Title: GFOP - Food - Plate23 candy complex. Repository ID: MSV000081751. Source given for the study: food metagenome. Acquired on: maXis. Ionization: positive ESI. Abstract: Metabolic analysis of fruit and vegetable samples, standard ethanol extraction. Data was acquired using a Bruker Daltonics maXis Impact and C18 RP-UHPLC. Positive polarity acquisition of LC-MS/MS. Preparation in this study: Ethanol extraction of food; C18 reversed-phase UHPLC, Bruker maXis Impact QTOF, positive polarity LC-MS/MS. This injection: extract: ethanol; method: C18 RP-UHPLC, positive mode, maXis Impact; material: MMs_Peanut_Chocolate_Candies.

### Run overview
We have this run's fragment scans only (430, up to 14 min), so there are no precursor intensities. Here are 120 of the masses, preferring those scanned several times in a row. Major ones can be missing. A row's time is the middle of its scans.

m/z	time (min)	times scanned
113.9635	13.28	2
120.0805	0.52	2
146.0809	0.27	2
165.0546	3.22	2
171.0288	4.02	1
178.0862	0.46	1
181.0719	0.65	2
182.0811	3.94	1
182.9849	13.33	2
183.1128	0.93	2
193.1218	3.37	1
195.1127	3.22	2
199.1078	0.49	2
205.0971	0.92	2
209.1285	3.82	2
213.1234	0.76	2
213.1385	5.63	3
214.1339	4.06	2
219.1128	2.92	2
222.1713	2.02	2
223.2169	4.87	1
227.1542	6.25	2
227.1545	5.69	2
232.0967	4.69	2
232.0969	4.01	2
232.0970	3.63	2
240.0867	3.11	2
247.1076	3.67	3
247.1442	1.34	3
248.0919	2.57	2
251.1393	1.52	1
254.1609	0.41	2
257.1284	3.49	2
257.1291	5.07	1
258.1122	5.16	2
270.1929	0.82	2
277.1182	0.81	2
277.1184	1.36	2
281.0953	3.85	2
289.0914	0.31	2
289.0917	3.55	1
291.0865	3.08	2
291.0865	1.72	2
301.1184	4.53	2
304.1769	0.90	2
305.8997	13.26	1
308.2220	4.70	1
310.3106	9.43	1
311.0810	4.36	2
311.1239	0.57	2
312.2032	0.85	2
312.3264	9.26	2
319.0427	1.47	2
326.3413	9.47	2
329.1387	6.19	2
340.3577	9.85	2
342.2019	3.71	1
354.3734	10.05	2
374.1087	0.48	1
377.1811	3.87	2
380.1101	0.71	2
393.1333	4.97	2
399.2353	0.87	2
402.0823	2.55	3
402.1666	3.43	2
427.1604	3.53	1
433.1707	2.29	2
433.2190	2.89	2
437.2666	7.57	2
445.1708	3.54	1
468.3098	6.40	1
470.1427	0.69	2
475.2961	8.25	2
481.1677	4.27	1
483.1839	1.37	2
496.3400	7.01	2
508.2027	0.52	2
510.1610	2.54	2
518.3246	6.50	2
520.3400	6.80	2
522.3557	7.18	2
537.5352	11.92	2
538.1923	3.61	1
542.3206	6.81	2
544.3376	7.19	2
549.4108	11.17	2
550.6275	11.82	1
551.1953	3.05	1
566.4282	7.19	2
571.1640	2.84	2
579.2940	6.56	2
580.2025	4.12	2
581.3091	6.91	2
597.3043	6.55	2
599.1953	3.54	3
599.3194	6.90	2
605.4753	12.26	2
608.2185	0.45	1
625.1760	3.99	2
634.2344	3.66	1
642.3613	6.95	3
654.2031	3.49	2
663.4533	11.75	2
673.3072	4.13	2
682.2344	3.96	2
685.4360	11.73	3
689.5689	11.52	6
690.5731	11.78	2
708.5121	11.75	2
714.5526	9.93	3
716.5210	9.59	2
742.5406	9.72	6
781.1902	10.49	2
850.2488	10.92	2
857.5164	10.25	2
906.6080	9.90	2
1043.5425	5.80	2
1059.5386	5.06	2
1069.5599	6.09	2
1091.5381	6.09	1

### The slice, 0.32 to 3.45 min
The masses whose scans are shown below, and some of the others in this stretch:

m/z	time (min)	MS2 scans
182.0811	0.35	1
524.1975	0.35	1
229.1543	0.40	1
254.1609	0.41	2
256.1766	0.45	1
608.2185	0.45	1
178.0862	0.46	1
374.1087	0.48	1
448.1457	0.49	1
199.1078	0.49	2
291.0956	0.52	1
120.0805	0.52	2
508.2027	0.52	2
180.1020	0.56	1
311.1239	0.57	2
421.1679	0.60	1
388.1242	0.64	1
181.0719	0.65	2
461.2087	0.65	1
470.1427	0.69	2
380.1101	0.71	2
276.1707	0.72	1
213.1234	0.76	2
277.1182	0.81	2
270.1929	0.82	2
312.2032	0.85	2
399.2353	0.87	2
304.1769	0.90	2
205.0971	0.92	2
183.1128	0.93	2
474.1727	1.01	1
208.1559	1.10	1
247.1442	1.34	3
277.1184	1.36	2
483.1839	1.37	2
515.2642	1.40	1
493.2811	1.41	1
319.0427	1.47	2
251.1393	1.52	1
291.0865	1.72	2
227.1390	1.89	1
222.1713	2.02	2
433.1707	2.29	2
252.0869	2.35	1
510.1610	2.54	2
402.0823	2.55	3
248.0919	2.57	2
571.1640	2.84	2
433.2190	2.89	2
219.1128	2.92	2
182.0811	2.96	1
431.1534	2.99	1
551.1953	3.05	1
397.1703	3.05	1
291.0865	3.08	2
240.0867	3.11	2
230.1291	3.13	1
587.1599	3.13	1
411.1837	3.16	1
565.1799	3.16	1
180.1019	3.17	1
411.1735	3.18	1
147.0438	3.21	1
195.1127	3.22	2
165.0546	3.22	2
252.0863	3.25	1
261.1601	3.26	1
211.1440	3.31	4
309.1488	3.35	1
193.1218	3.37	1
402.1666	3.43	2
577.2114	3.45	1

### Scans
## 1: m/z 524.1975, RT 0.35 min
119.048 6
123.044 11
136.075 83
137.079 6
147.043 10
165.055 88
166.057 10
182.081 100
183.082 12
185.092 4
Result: Small ions: 136.075 C8H10NO+, 123.044 C7H7O2+. Often a marker: 136.075 (tyrosine immonium); isomers are possible. No confident formula. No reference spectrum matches.

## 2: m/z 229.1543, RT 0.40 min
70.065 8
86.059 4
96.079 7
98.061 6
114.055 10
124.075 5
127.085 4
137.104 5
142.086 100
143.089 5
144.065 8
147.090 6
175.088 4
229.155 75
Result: Ion formula probably C11H21N2O3+. The call may need more than this one scan.
Ranked candidates for C11H20N2O3 [M]+: 48% Tmap, CC(C(=O)N1CCCC1C(=O)[O-])[N+](C)(C)C; 52% none of these

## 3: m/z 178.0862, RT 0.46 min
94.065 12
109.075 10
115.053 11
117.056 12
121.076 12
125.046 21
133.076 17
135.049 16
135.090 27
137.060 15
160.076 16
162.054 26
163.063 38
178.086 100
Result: Mass differences fit H2O to 160.076. Assigned product ions: 162.054 C9H8NO2+, 160.076 C10H10NO+, 137.060 C8H9O2+, 94.065 C6H8N+. Ion formula C10H12NO2+; adduct and structure open.

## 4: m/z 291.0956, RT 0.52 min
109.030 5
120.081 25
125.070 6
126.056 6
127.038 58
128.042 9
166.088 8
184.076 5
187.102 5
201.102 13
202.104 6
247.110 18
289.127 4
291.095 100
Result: Small ions: 120.081 C8H10N+. Often a marker: 120.081 (phenylalanine immonium); isomers are possible. No confident formula. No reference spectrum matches.

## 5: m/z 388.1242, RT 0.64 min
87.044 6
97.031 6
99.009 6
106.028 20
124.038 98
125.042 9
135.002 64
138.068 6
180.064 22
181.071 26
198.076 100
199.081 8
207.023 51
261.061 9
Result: Assigned ions: 198.076 C9H12NO4+, 124.038 C6H6NO2+. Ion formula probably C16H22NO10+.

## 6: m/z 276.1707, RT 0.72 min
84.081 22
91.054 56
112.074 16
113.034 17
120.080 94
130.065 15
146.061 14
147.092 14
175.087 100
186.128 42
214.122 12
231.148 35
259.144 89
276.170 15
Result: Mass differences fit NH3 to 259.144, CH3NO to 231.148. Assigned ions: 259.144 C15H19N2O2+, 120.080 C8H10N+. Ion formula C15H22N3O2+; adduct and structure open. Class: Carboxylic acids and derivatives.
Ranked candidates for C15H21N3O2 [M+H]+: 41% 3-(4-aminobutyl)-6-benzylpiperazine-2,5-dione, NCCCCC1NC(=O)C(Cc2ccccc2)NC1=O; 59% none of these

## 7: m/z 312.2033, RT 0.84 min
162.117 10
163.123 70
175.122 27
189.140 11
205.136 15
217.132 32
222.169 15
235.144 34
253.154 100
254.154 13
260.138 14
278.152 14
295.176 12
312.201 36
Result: Mass differences fit NH3 to 295.176. Assigned ions: 253.154 C13H21N2O3+, 163.123 C10H15N2+. Ion formula probably C14H26N5O3+.

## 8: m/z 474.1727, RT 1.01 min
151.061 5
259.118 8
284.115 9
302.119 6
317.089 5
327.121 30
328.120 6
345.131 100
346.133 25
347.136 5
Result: [M+H]+ of C20H23N7O7, probably Folinic acid, Nc1nc(=O)c2c([nH]1)NCC(CNc1ccc(C(=O)NC(CCC(=O)O)C(=O)O)cc1)N2C=O. Class: Carboxylic acids and derivatives.
Ranked candidates for C20H23N7O7 [M+H]+: 74% Folinic acid, Nc1nc(=O)c2c([nH]1)NCC(CNc1ccc(C(=O)NC(CCC(=O)O)C(=O)O)cc1)N2C=O; 5% CN1C(=O)c2nc(N)nc(=O)n2CC1CNc1ccc(C(=O)NC(CCC(=O)O)C(=O)O)cc1; 3% 10-Formyltetrahydrofolate, Nc1nc2c(c(=O)[nH]1)NC(CN(C=O)c1ccc(C(=O)NC(CCC(=O)O)C(=O)O)cc1)CN2; 18% none of these

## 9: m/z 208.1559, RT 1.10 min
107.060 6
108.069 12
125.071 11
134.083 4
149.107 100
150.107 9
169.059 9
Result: Ion formula probably C10H18N5+. The call may need more than this one scan.

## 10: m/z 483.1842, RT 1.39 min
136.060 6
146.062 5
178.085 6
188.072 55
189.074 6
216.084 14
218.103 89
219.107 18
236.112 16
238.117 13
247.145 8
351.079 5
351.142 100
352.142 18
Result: Mass differences fit C5H8O4 to 351.142. Fragment formulas: 247.145 C14H19N2O2+, 236.112 C9H18NO6+, 218.103 C10H12N5O+, 136.060 C4H10NO4+. Ion C19H27N6O9+, likely [M+H]+ of C19H26N6O9; structure open.
Ranked candidates for C19H26N6O9 [M+H]+: 13% O=C(O)CC(NC(=O)CCCCNc1ncnc2c1ncn2C1OC(CO)C(O)C1O)C(=O)O (in silico); 87% none of these

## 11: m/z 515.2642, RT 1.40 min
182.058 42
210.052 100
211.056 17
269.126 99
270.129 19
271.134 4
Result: Assigned ions: 269.126 C14H18N2NaO2+, 210.052 C11H9NNaO2+, 182.058 C10H9NNaO+. Ion formula probably C28H36N4NaO4+.

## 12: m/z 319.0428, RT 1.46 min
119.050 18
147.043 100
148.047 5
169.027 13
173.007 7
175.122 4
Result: [M+Na]+ of C13H12O8, probably Coutaric acid, O=C(C=Cc1ccc(O)cc1)OC(C(=O)O)C(O)C(=O)O. Class: Cinnamic acids and derivatives.
Ranked candidates for C13H12O8 [M+Na]+: 74% Coutaric acid, O=C(C=Cc1ccc(O)cc1)OC(C(=O)O)C(O)C(=O)O; 3% O=C(C=Cc1ccc(O)cc1)OC(=O)C(O)C(O)C(=O)O; 23% none of these

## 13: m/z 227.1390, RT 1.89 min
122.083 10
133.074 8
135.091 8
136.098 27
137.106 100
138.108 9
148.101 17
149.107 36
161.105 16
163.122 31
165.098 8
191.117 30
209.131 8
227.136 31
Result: Mass differences fit 2 H2O to 191.117, CH2O2 + H2O to 163.122. Ion C11H19N2O3+, likely [M+H]+ of C11H18N2O3; structure open. The call may need more than this one scan.

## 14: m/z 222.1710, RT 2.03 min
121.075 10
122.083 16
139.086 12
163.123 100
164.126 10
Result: Ion formula probably C11H20N5+. The call may need more than this one scan.

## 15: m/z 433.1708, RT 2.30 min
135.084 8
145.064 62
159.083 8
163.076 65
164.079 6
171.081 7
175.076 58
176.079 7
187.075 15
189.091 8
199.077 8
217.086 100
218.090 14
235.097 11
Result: Peaks explained: 217.086 C13H13O3+, 163.076 C10H11O2+. Tentative: osmanthuside H (C19H28O11, [M+H]+), OCC1(O)COC(OCC2OC(OCCc3ccc(O)cc3)C(O)C(O)C2O)C1O, or a close isomer. (Organic oxygen compounds > Organooxygen compounds)

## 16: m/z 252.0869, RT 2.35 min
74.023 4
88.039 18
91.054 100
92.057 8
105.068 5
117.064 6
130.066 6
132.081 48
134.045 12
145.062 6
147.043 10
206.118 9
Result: Assigned ions: 132.081 C9H10N+, 91.054 C7H7+, 88.039 C3H6NO2+. Ion C12H14NO5+, likely [M+H]+ of C12H13NO5; structure open.
Ranked candidates for C12H13NO5 [M+H]+: 15% 2-[carboxymethyl-(2-phenylacetyl)amino]acetic acid, O=C(O)CN(CC(=O)O)C(=O)Cc1ccccc1; 3% Phenylacetylaspartic acid, O=C(O)CC(NC(=O)Cc1ccccc1)C(=O)O; 82% none of these

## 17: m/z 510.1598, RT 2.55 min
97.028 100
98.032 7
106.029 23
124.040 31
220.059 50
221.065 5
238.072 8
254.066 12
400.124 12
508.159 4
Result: Fragments: 220.059 C11H10NO4+, 97.028 C5H5O2+. Ion C23H28NO12+, likely [M+H]+ of C23H27NO12; structure open. Class: Organooxygen compounds.
Ranked candidates for C23H27NO12 [M+H]+: 22% O=C(OCC1(O)COC(OC2C(Oc3ccc(O)cc3)OC(CO)C(O)C2O)C1O)c1cccnc1 (in silico); 78% none of these

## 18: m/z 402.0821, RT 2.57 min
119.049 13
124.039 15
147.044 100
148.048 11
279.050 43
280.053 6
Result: Peaks explained: 279.050 C13H11O7+, 147.044 C9H7O2+, 124.039 C6H6NO2+, 119.049 C8H7O+. Ion C19H16NO9+, likely [M+H]+ of C19H15NO9; structure open. Class: Carboxylic acids and derivatives.
Ranked candidates for C19H15NO9 [M+H]+: 21% O=C(C=Cc1ccc(O)cc1)OC(C(=O)O)C(OC(=O)c1cccnc1)C(=O)O (in silico); 79% none of these

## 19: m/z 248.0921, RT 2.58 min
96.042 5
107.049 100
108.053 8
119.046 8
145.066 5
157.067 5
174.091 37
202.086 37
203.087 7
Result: Mass differences fit CH2O2 to 202.086, C2H2O3 to 174.091. Assigned ions: 202.086 C12H12NO2+, 174.091 C11H12NO+, 107.049 C7H7O+. Ion formula probably C13H14NO4+.

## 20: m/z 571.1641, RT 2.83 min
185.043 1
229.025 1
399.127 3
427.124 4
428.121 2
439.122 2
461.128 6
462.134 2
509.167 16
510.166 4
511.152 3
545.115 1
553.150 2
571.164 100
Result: Mass differences fit C5H8O4 to 439.122. Ion formula C23H32NaO15+; adduct and structure open. This scan alone may not settle the call.

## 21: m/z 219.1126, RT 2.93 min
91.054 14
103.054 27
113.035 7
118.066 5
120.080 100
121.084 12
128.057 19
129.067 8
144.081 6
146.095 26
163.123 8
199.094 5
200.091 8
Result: Ion formula probably C12H15N2O2+. The call may need more than this one scan.
Ranked candidates for C12H14N2O2 [M+H]+: 28% Cyclo(L-Phe-Ala), CC1NC(=O)C(Cc2ccccc2)NC1=O; 72% none of these

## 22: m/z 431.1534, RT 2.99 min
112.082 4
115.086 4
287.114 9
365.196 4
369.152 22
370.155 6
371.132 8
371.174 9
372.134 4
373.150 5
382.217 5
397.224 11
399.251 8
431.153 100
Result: Mass differences fit C2H4O2 to 371.132. Small ions: 115.086 C5H11N2O+. No confident formula. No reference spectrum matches.

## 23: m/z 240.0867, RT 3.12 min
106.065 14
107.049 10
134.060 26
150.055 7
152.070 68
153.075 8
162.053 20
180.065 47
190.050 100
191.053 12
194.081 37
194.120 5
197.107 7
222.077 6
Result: Assigned ions: 190.050 C10H8NO3+, 180.065 C9H10NO3+, 152.070 C8H10NO2+. Ion C11H14NO5+, likely [M+H]+ of C11H13NO5; structure open.
Ranked candidates for C11H13NO5 [M+H]+: 29% monocillinol B, C=C1OC2C=C(C(=O)OC)CC(O)C2NC1=O; 71% none of these

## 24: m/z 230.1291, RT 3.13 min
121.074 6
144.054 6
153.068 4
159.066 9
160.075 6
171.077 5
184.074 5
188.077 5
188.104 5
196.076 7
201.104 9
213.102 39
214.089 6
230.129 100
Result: Mass differences fit NH3 to 213.102. Ion formula probably C13H16N3O+. The call may need more than this one scan.

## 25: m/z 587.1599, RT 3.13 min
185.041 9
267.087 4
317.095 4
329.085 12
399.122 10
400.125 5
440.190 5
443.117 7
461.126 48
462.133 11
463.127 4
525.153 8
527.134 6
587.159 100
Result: Assigned ions: 527.134 C21H28NaO14+, 185.041 C6H10NaO5+. Tentatively Cc1occc(=O)c1OC1OC(COC(=O)CC(C)(O)CC(=O)O)C(O)C(O)C1OC1OCC(O)(CO)C1O or a related isomer (C23H32O16, [M+Na]+). Class: Saccharolipids.

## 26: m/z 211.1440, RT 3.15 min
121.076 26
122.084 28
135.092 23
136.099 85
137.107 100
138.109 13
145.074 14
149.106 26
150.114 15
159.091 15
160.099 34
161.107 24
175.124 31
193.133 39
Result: Peaks explained: 193.133 C11H17N2O+, 161.107 C10H13N2+, 159.091 C10H11N2+, 137.107 C8H13N2+, 135.092 C8H11N2+, 121.076 C7H9N2+. Ion C11H19N2O2+, likely [M+H]+ of C11H18N2O2; structure open. Class: Diazines.

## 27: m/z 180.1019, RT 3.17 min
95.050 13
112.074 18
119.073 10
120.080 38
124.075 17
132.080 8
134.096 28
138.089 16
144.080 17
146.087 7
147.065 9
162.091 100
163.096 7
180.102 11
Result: Mass differences fit H2O to 162.091, 2 H2O to 144.080, CH2O2 to 134.096, C2H4O2 to 120.080. Ion formula probably C10H14NO2+. The call may need more than this one scan.

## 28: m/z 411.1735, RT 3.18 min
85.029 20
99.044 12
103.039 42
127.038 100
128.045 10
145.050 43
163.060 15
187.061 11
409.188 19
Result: Small ions: 103.039 C4H7O3+, 99.044 C5H7O2+, 85.029 C4H5O2+. No confident formula. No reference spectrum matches.

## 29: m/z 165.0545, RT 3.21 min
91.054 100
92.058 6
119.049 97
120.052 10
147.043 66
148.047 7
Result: Fragment formulas: 147.043 C9H7O2+, 119.049 C8H7O+, 91.054 C7H7+. Ion formula C9H9O3+; adduct and structure open. Class: Cinnamic acids and derivatives.

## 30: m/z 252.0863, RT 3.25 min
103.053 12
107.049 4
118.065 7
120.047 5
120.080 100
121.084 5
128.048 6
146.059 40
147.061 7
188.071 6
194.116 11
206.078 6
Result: Assigned product ions: 146.059 C9H8NO+, 128.048 C9H6N+, 120.080 C8H10N+, 118.065 C8H8N+. [M+H]+ of C12H13NO5; best candidate, uncertain: n-carboxyacetyl-d-phenylalanine, O=C(O)CC(=O)NC(Cc1ccccc1)C(=O)O.
Ranked candidates for C12H13NO5 [M+H]+: 52% n-carboxyacetyl-d-phenylalanine, O=C(O)CC(=O)NC(Cc1ccccc1)C(=O)O; 48% none of these

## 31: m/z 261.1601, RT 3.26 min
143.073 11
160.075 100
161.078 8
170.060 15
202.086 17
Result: Mass differences fit C3H9N to 202.086. Assigned ions: 202.086 C12H12NO2+, 160.075 C10H10NO+. [M]+ of C15H21N2O2; best candidate, uncertain: COC(=O)C(Cc1c[nH]c2ccccc12)[N+](C)(C)C.
Ranked candidates for C15H21N2O2 [M]+: 55% COC(=O)C(Cc1c[nH]c2ccccc12)[N+](C)(C)C; 45% none of these

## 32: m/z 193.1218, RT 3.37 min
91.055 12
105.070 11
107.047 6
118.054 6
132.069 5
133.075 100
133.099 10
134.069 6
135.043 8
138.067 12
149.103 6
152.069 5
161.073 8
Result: Ion formula probably C12H17O2+. The call may need more than this one scan. Some main peaks are unassigned, so the spectrum may be mixed.

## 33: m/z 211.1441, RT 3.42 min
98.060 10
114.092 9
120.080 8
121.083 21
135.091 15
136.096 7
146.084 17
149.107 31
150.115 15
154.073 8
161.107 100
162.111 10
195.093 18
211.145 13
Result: Ion C11H19N2O2+, likely [M+H]+ of C11H18N2O2; structure open.

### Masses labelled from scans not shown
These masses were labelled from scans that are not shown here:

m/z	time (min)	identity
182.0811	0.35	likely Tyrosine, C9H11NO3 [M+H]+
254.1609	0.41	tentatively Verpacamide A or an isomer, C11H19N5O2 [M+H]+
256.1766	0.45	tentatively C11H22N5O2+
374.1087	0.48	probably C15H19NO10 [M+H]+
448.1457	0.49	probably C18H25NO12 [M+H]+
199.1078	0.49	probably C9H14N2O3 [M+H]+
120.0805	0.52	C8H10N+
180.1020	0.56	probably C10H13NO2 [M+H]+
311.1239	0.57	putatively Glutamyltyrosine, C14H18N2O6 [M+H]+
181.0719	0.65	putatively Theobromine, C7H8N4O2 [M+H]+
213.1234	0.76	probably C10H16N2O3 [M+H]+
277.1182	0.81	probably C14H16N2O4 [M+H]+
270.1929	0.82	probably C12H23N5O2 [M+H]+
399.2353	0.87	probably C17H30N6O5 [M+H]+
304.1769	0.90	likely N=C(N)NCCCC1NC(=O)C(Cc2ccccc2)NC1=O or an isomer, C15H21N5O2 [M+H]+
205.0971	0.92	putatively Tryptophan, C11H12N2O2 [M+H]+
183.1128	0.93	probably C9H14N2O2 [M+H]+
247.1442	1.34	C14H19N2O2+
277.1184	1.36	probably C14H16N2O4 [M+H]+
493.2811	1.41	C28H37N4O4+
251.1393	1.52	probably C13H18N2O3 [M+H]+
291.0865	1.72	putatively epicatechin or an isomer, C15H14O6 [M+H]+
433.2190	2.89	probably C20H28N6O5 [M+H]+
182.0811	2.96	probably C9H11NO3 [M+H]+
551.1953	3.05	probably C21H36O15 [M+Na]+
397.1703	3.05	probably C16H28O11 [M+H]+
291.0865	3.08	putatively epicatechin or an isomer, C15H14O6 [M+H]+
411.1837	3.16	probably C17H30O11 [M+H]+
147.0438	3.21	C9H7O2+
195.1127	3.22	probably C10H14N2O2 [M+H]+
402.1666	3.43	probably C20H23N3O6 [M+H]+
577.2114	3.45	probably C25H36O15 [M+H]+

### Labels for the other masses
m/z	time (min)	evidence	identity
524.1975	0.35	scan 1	unknown
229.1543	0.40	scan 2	tentatively C11H21N2O3+
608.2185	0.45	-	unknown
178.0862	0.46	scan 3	probably C10H12NO2+
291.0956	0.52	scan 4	unknown
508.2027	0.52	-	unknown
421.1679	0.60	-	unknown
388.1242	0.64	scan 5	tentatively C16H22NO10+
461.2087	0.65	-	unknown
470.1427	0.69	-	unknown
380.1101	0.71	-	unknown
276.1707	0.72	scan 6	C15H22N3O2+
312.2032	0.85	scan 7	tentatively C14H26N5O3+
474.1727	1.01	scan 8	likely Folinic acid, C20H23N7O7 [M+H]+
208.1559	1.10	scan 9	tentatively C10H18N5+
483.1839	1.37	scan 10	probably C19H26N6O9 [M+H]+
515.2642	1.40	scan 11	tentatively C28H36N4NaO4+
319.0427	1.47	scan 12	likely Coutaric acid, C13H12O8 [M+Na]+
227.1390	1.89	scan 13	probably C11H18N2O3 [M+H]+
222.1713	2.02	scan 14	tentatively C11H20N5+
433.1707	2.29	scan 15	tentatively osmanthuside H or an isomer, C19H28O11 [M+H]+
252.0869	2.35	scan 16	probably C12H13NO5 [M+H]+
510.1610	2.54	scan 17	probably C23H27NO12 [M+H]+
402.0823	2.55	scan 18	probably C19H15NO9 [M+H]+
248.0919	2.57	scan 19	tentatively C13H14NO4+
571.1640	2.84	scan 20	probably C23H32NaO15+
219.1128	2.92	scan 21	tentatively C12H15N2O2+
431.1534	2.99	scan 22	unknown
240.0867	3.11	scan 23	probably C11H13NO5 [M+H]+
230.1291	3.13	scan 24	tentatively C13H16N3O+
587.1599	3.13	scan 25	tentatively Cc1occc(=O)c1OC1OC(COC(=O)CC(C)(O)CC(=O)O)C(O)C(O)C1OC1OCC(O)(CO)C1O or an isomer, C23H32O16 [M+Na]+
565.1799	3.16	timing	probably [M+H]+ of the molecule that gives 587.1599 (C23H32O16)
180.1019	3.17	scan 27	tentatively C10H14NO2+
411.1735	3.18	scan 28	unknown
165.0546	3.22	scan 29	C9H9O3+
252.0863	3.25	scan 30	tentatively n-carboxyacetyl-d-phenylalanine, C12H13NO5 [M+H]+
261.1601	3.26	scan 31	tentatively COC(=O)C(Cc1c[nH]c2ccccc12)[N+](C)(C)C, C15H21N2O2 [M]+
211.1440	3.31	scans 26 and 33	probably C11H18N2O2 [M+H]+
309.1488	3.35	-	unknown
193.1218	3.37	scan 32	tentatively C12H17O2+ (the spectrum may be mixed)

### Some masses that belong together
- At 3.13 min, 2 masses probably come from one molecule, tentatively Cc1occc(=O)c1OC1OC(COC(=O)CC(C)(O)CC(=O)O)C(O)C(O)C1OC1OCC(O)(CO)C1O or an isomer (C23H32O16): 587.1599 [M+Na]+ and 565.1799 [M+H]+.